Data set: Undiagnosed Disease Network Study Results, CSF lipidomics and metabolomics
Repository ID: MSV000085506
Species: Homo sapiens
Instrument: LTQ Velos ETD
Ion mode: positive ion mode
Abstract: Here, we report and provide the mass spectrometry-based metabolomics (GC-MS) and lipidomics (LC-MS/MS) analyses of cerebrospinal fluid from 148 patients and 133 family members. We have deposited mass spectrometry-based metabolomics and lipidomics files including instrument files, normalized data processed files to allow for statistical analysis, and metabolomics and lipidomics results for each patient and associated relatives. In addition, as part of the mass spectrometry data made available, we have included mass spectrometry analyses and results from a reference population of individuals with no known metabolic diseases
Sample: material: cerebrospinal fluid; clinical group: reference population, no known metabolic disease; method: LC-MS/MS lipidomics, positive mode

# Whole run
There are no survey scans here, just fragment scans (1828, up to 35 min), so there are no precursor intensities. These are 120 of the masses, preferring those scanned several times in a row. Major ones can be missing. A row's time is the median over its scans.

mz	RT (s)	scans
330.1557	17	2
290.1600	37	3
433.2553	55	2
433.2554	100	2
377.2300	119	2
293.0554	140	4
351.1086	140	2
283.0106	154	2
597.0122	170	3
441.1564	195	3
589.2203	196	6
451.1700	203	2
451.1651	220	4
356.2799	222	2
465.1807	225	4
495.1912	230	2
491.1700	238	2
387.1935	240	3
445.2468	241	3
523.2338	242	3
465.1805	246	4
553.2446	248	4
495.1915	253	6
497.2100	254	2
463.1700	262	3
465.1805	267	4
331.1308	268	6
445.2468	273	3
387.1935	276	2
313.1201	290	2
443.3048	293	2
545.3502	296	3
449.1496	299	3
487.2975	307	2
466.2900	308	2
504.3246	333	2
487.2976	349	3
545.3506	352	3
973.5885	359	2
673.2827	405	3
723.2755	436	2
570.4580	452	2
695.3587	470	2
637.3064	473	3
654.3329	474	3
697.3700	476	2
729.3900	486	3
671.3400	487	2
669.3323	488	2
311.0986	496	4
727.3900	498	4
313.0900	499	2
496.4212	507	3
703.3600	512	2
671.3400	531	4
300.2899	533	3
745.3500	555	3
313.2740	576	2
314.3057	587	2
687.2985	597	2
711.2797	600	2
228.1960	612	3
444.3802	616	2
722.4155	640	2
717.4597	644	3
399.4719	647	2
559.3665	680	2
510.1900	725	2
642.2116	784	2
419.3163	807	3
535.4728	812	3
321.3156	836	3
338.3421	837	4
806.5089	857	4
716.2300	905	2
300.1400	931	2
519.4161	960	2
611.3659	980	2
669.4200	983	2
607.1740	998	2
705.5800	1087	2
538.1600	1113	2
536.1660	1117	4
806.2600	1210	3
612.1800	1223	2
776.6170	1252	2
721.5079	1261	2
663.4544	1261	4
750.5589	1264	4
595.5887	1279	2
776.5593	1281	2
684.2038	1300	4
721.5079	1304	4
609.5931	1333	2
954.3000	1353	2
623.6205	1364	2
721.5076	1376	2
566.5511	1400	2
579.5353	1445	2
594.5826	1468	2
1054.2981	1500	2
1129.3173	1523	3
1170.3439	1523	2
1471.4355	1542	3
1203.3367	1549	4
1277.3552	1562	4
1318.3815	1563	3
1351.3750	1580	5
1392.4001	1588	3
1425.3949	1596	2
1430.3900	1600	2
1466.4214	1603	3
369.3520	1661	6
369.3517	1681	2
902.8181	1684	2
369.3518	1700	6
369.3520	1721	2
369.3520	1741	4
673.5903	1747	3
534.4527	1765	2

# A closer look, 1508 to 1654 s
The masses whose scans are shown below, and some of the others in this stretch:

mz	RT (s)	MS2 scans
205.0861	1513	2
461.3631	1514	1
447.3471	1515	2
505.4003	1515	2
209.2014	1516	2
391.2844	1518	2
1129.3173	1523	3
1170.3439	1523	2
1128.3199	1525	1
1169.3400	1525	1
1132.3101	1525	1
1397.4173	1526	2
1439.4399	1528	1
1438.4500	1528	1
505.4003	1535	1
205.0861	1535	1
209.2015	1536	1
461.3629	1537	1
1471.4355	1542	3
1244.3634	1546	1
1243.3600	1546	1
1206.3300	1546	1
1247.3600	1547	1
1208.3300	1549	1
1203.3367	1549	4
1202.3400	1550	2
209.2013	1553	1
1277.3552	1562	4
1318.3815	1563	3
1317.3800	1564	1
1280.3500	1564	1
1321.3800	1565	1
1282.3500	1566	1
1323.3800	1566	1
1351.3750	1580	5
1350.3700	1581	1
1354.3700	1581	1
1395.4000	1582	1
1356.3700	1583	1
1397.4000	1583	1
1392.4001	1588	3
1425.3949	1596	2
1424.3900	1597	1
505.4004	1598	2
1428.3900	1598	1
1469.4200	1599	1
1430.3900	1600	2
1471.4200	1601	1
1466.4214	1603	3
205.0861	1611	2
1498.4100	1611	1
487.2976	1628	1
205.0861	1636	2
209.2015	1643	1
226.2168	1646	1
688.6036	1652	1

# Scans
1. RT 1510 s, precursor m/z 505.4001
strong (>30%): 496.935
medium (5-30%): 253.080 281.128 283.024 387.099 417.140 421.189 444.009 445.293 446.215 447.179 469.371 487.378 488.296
Best ion formula, uncertain: C30H53N2O4+. This scan alone may not settle the call. Some main peaks are unassigned, so the spectrum may be mixed.

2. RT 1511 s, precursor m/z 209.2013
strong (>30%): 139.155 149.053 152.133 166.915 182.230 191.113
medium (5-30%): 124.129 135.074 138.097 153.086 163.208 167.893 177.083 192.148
Ion formula C13H25N2+; adduct and structure open. This scan alone may not settle the call. Some main peaks are unassigned, so the spectrum may be mixed.

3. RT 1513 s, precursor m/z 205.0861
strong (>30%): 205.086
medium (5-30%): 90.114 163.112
Best ion formula, uncertain: C12H13O3+. This scan alone may not settle the call.

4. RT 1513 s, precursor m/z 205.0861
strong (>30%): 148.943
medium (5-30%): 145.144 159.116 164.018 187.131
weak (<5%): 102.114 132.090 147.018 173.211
Ion formula C12H13O3+; adduct and structure open. This scan alone may not settle the call. Some main peaks are unassigned, so the spectrum may be mixed.

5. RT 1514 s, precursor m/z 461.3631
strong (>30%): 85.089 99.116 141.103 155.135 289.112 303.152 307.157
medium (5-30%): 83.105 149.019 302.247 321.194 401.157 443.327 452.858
Ion formula C29H49O4+; adduct and structure open. This scan alone may not settle the call. Some main peaks are unassigned, so the spectrum may be mixed.

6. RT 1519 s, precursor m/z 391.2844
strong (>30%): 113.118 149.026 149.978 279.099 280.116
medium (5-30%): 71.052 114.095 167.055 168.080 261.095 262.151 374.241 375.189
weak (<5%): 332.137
Best ion formula, uncertain: C24H39O4+. Some main peaks are unassigned, so the spectrum may be mixed.

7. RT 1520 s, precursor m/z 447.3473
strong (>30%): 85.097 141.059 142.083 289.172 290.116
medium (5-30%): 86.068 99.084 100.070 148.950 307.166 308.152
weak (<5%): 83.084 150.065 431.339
Best ion formula, uncertain: C28H47O4+. Some main peaks are unassigned, so the spectrum may be mixed.

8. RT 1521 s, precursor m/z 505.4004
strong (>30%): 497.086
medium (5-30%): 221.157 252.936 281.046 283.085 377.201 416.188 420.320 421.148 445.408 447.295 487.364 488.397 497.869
Best ion formula, uncertain: C30H53N2O4+. This scan alone may not settle the call.

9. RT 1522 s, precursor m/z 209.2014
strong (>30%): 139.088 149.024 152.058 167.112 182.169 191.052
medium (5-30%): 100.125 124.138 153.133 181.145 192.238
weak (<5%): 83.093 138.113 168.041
Ion formula C13H25N2+; adduct and structure open. This scan alone may not settle the call. Some main peaks are unassigned, so the spectrum may be mixed.

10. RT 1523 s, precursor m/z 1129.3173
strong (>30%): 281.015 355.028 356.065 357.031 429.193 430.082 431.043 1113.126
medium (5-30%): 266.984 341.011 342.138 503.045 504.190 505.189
Reads as siloxane background ion. This scan alone may not settle the call.

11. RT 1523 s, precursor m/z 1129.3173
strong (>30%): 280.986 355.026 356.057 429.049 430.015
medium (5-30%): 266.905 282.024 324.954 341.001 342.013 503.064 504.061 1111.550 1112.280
Reads as siloxane background ion. This scan alone may not settle the call.

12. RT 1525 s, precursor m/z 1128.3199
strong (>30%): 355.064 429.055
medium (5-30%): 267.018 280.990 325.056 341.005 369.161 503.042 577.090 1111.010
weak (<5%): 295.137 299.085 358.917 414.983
Reads as siloxane background ion. This scan alone may not settle the call.

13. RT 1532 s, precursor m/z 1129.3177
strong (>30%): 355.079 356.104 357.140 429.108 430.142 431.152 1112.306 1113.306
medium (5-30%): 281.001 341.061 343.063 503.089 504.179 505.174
Reads as siloxane background ion. This scan alone may not settle the call.

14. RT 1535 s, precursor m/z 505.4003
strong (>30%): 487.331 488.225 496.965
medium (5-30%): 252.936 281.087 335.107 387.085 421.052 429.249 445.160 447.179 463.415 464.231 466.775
Best ion formula, uncertain: C30H53N2O4+. This scan alone may not settle the call. Some main peaks are unassigned, so the spectrum may be mixed.

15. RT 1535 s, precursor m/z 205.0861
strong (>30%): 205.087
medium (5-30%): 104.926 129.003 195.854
Best ion formula, uncertain: C12H13O3+.

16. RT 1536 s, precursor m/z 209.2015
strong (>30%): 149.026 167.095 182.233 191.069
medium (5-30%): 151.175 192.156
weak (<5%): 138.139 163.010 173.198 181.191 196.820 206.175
Ion formula C13H25N2+; adduct and structure open. This scan alone may not settle the call. Some main peaks are unassigned, so the spectrum may be mixed.

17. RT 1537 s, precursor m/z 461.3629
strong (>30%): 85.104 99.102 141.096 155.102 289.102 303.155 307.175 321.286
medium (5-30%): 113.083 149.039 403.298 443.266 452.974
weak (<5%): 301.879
Ion formula C29H49O4+; adduct and structure open. This scan alone may not settle the call. Some main peaks are unassigned, so the spectrum may be mixed.

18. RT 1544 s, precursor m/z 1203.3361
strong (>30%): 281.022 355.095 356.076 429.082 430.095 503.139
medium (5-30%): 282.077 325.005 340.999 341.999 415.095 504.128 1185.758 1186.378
Reads as siloxane background ion. This scan alone may not settle the call.

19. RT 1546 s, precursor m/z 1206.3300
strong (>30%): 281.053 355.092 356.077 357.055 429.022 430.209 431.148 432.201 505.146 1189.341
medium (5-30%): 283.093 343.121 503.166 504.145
Reads as siloxane background ion. This scan alone may not settle the call.

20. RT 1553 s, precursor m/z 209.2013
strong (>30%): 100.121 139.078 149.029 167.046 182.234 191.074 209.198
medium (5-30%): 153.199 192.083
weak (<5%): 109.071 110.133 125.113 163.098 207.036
Ion formula C13H25N2+; adduct and structure open. This scan alone may not settle the call. Some main peaks are unassigned, so the spectrum may be mixed.

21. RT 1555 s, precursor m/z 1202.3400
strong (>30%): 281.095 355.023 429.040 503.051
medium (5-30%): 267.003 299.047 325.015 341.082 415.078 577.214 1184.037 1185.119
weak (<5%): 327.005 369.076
Reads as siloxane background ion. This scan alone may not settle the call.

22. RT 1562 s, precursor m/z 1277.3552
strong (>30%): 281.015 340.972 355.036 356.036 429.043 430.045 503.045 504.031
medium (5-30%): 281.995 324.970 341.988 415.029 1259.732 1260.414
Reads as siloxane background ion. This scan alone may not settle the call.

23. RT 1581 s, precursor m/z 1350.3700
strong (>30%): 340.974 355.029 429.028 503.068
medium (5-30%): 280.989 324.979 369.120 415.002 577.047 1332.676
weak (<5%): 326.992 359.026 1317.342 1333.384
Reads as siloxane background ion. This scan alone may not settle the call.

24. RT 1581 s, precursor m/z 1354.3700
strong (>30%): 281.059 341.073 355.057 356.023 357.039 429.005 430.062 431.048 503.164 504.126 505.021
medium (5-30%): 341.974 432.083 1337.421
Reads as siloxane background ion. This scan alone may not settle the call.

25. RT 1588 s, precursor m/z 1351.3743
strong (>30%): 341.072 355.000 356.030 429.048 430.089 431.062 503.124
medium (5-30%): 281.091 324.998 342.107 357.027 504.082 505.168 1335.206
Reads as siloxane background ion. This scan alone may not settle the call.

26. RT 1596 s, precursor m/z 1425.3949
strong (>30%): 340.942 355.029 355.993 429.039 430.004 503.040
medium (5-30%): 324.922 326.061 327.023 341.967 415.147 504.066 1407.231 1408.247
Reads as siloxane background ion. This scan alone may not settle the call.

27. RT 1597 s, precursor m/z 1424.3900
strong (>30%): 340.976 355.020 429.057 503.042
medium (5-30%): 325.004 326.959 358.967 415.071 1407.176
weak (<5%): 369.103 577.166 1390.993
Reads as siloxane background ion. This scan alone may not settle the call.

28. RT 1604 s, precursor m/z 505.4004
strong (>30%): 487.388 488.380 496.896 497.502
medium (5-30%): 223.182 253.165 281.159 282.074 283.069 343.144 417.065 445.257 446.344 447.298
Best ion formula, uncertain: C30H53N2O4+.

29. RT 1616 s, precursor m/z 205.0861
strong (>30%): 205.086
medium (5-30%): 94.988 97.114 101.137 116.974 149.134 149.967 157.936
Best ion formula, uncertain: C12H13O3+. This scan alone may not settle the call.

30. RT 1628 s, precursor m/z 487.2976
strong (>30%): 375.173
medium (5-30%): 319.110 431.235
Tentatively CC(C)(C)c1cc2c(c(C(C)(C)C)c1)OP(=O)(O)Oc1c(cc(C(C)(C)C)cc1C(C)(C)C)C2 (C29H43O4P, [M+H]+). Class: Organic phosphoric acids and derivatives.
Peak formulas, by exact mass: m/z 431.235 C25H36O4P+ (loss of C4H8); m/z 375.173 C21H28O4P+; m/z 319.110 C17H20O4P+
Candidates for C29H43O4P [M+H]+, with the chance of each: CC(C)(C)c1cc2c(c(C(C)(C)C)c1)OP(=O)(O)Oc1c(cc(C(C)(C)C)cc1C(C)(C)C)C2, p=0.54; CC(C)(C)c1ccc2c(C(C)(C)C)c1Cc1c(C(C)(C)C)ccc(c1C(C)(C)C)OP(=O)(O)O2, p=0.04; COP1(=O)Oc2c(cc(C(C)(C)C)cc2C(C)(C)C)-c2cc(C(C)(C)C)cc(C(C)(C)C)c2O1, p=0.04; CC(C)(C)c1cc2c(c(C(C)(C)C)c1)Cc1c(cc(C(C)(C)C)cc1C(C)(C)C)OP(=O)(O)O2, p=0.04; not listed, p=0.34

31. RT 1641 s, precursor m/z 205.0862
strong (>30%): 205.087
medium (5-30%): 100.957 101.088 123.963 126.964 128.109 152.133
Ion formula C12H13O3+; adduct and structure open. This scan alone may not settle the call.

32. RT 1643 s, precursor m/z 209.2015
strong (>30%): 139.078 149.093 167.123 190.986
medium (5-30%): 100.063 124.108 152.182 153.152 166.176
Ion formula C13H25N2+; adduct and structure open. This scan alone may not settle the call. Some main peaks are unassigned, so the spectrum may be mixed.

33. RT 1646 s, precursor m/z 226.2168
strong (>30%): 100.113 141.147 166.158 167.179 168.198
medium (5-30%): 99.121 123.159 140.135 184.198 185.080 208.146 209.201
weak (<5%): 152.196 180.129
C14H28NO+; most likely C14H27NO as [M+H]+. No structure assigned.

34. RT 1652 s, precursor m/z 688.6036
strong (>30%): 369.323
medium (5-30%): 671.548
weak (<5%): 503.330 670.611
Best ion formula, uncertain: C47H78NO2+. This scan alone may not settle the call. Some main peaks are unassigned, so the spectrum may be mixed.

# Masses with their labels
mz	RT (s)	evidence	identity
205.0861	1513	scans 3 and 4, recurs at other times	tentatively C12H13O3+ (perhaps background, or a peak's tail)
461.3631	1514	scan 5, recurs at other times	probably C29H49O4+ (the spectrum may be mixed) (perhaps background, or a peak's tail)
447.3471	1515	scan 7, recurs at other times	tentatively C28H47O4+ (the spectrum may be mixed) (perhaps background, or a peak's tail)
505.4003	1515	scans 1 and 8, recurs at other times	tentatively C30H53N2O4+ (the spectrum may be mixed) (perhaps background, or a peak's tail)
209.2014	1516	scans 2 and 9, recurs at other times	probably C13H25N2+ (the spectrum may be mixed) (perhaps background, or a peak's tail)
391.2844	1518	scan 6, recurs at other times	tentatively C24H39O4+ (the spectrum may be mixed) (perhaps background, or a peak's tail)
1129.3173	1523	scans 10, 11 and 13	probably a siloxane background ion
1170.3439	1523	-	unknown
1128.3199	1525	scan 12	probably a siloxane background ion
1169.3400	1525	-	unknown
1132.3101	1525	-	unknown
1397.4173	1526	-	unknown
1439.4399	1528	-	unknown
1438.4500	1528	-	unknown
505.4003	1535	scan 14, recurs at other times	tentatively C30H53N2O4+ (the spectrum may be mixed) (perhaps background, or a peak's tail)
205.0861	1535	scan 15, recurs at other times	tentatively C12H13O3+ (perhaps background, or a peak's tail)
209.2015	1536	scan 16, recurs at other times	probably C13H25N2+ (the spectrum may be mixed) (perhaps background, or a peak's tail)
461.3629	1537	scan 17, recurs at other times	probably C29H49O4+ (the spectrum may be mixed) (perhaps background, or a peak's tail)
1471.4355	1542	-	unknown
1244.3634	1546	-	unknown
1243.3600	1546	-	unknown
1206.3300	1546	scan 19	probably a siloxane background ion
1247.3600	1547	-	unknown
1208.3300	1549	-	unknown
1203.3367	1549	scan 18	probably a siloxane background ion
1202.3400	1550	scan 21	probably a siloxane background ion
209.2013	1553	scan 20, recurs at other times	probably C13H25N2+ (the spectrum may be mixed) (perhaps background, or a peak's tail)
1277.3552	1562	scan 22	probably a siloxane background ion
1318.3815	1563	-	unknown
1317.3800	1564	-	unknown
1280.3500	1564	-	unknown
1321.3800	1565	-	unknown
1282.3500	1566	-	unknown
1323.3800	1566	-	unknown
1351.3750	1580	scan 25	probably a siloxane background ion
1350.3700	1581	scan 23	probably a siloxane background ion
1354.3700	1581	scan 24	probably a siloxane background ion
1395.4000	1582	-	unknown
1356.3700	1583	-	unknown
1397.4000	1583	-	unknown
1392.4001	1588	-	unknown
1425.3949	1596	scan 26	probably a siloxane background ion
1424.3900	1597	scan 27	probably a siloxane background ion
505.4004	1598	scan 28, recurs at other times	tentatively C30H53N2O4+ (perhaps background, or a peak's tail)
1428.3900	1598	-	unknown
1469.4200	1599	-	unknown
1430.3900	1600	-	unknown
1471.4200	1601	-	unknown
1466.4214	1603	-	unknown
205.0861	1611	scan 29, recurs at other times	tentatively C12H13O3+ (perhaps background, or a peak's tail)
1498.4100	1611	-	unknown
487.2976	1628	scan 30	tentatively CC(C)(C)c1cc2c(c(C(C)(C)C)c1)OP(=O)(O)Oc1c(cc(C(C)(C)C)cc1C(C)(C)C)C2, C29H43O4P [M+H]+, usually a lab contaminant
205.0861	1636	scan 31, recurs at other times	probably C12H13O3+ (perhaps background, or a peak's tail)
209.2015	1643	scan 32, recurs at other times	probably C13H25N2+ (the spectrum may be mixed) (perhaps background, or a peak's tail)
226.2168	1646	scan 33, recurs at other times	probably C14H27NO [M+H]+ (perhaps background, or a peak's tail)
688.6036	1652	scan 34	tentatively C47H78NO2+ (the spectrum may be mixed)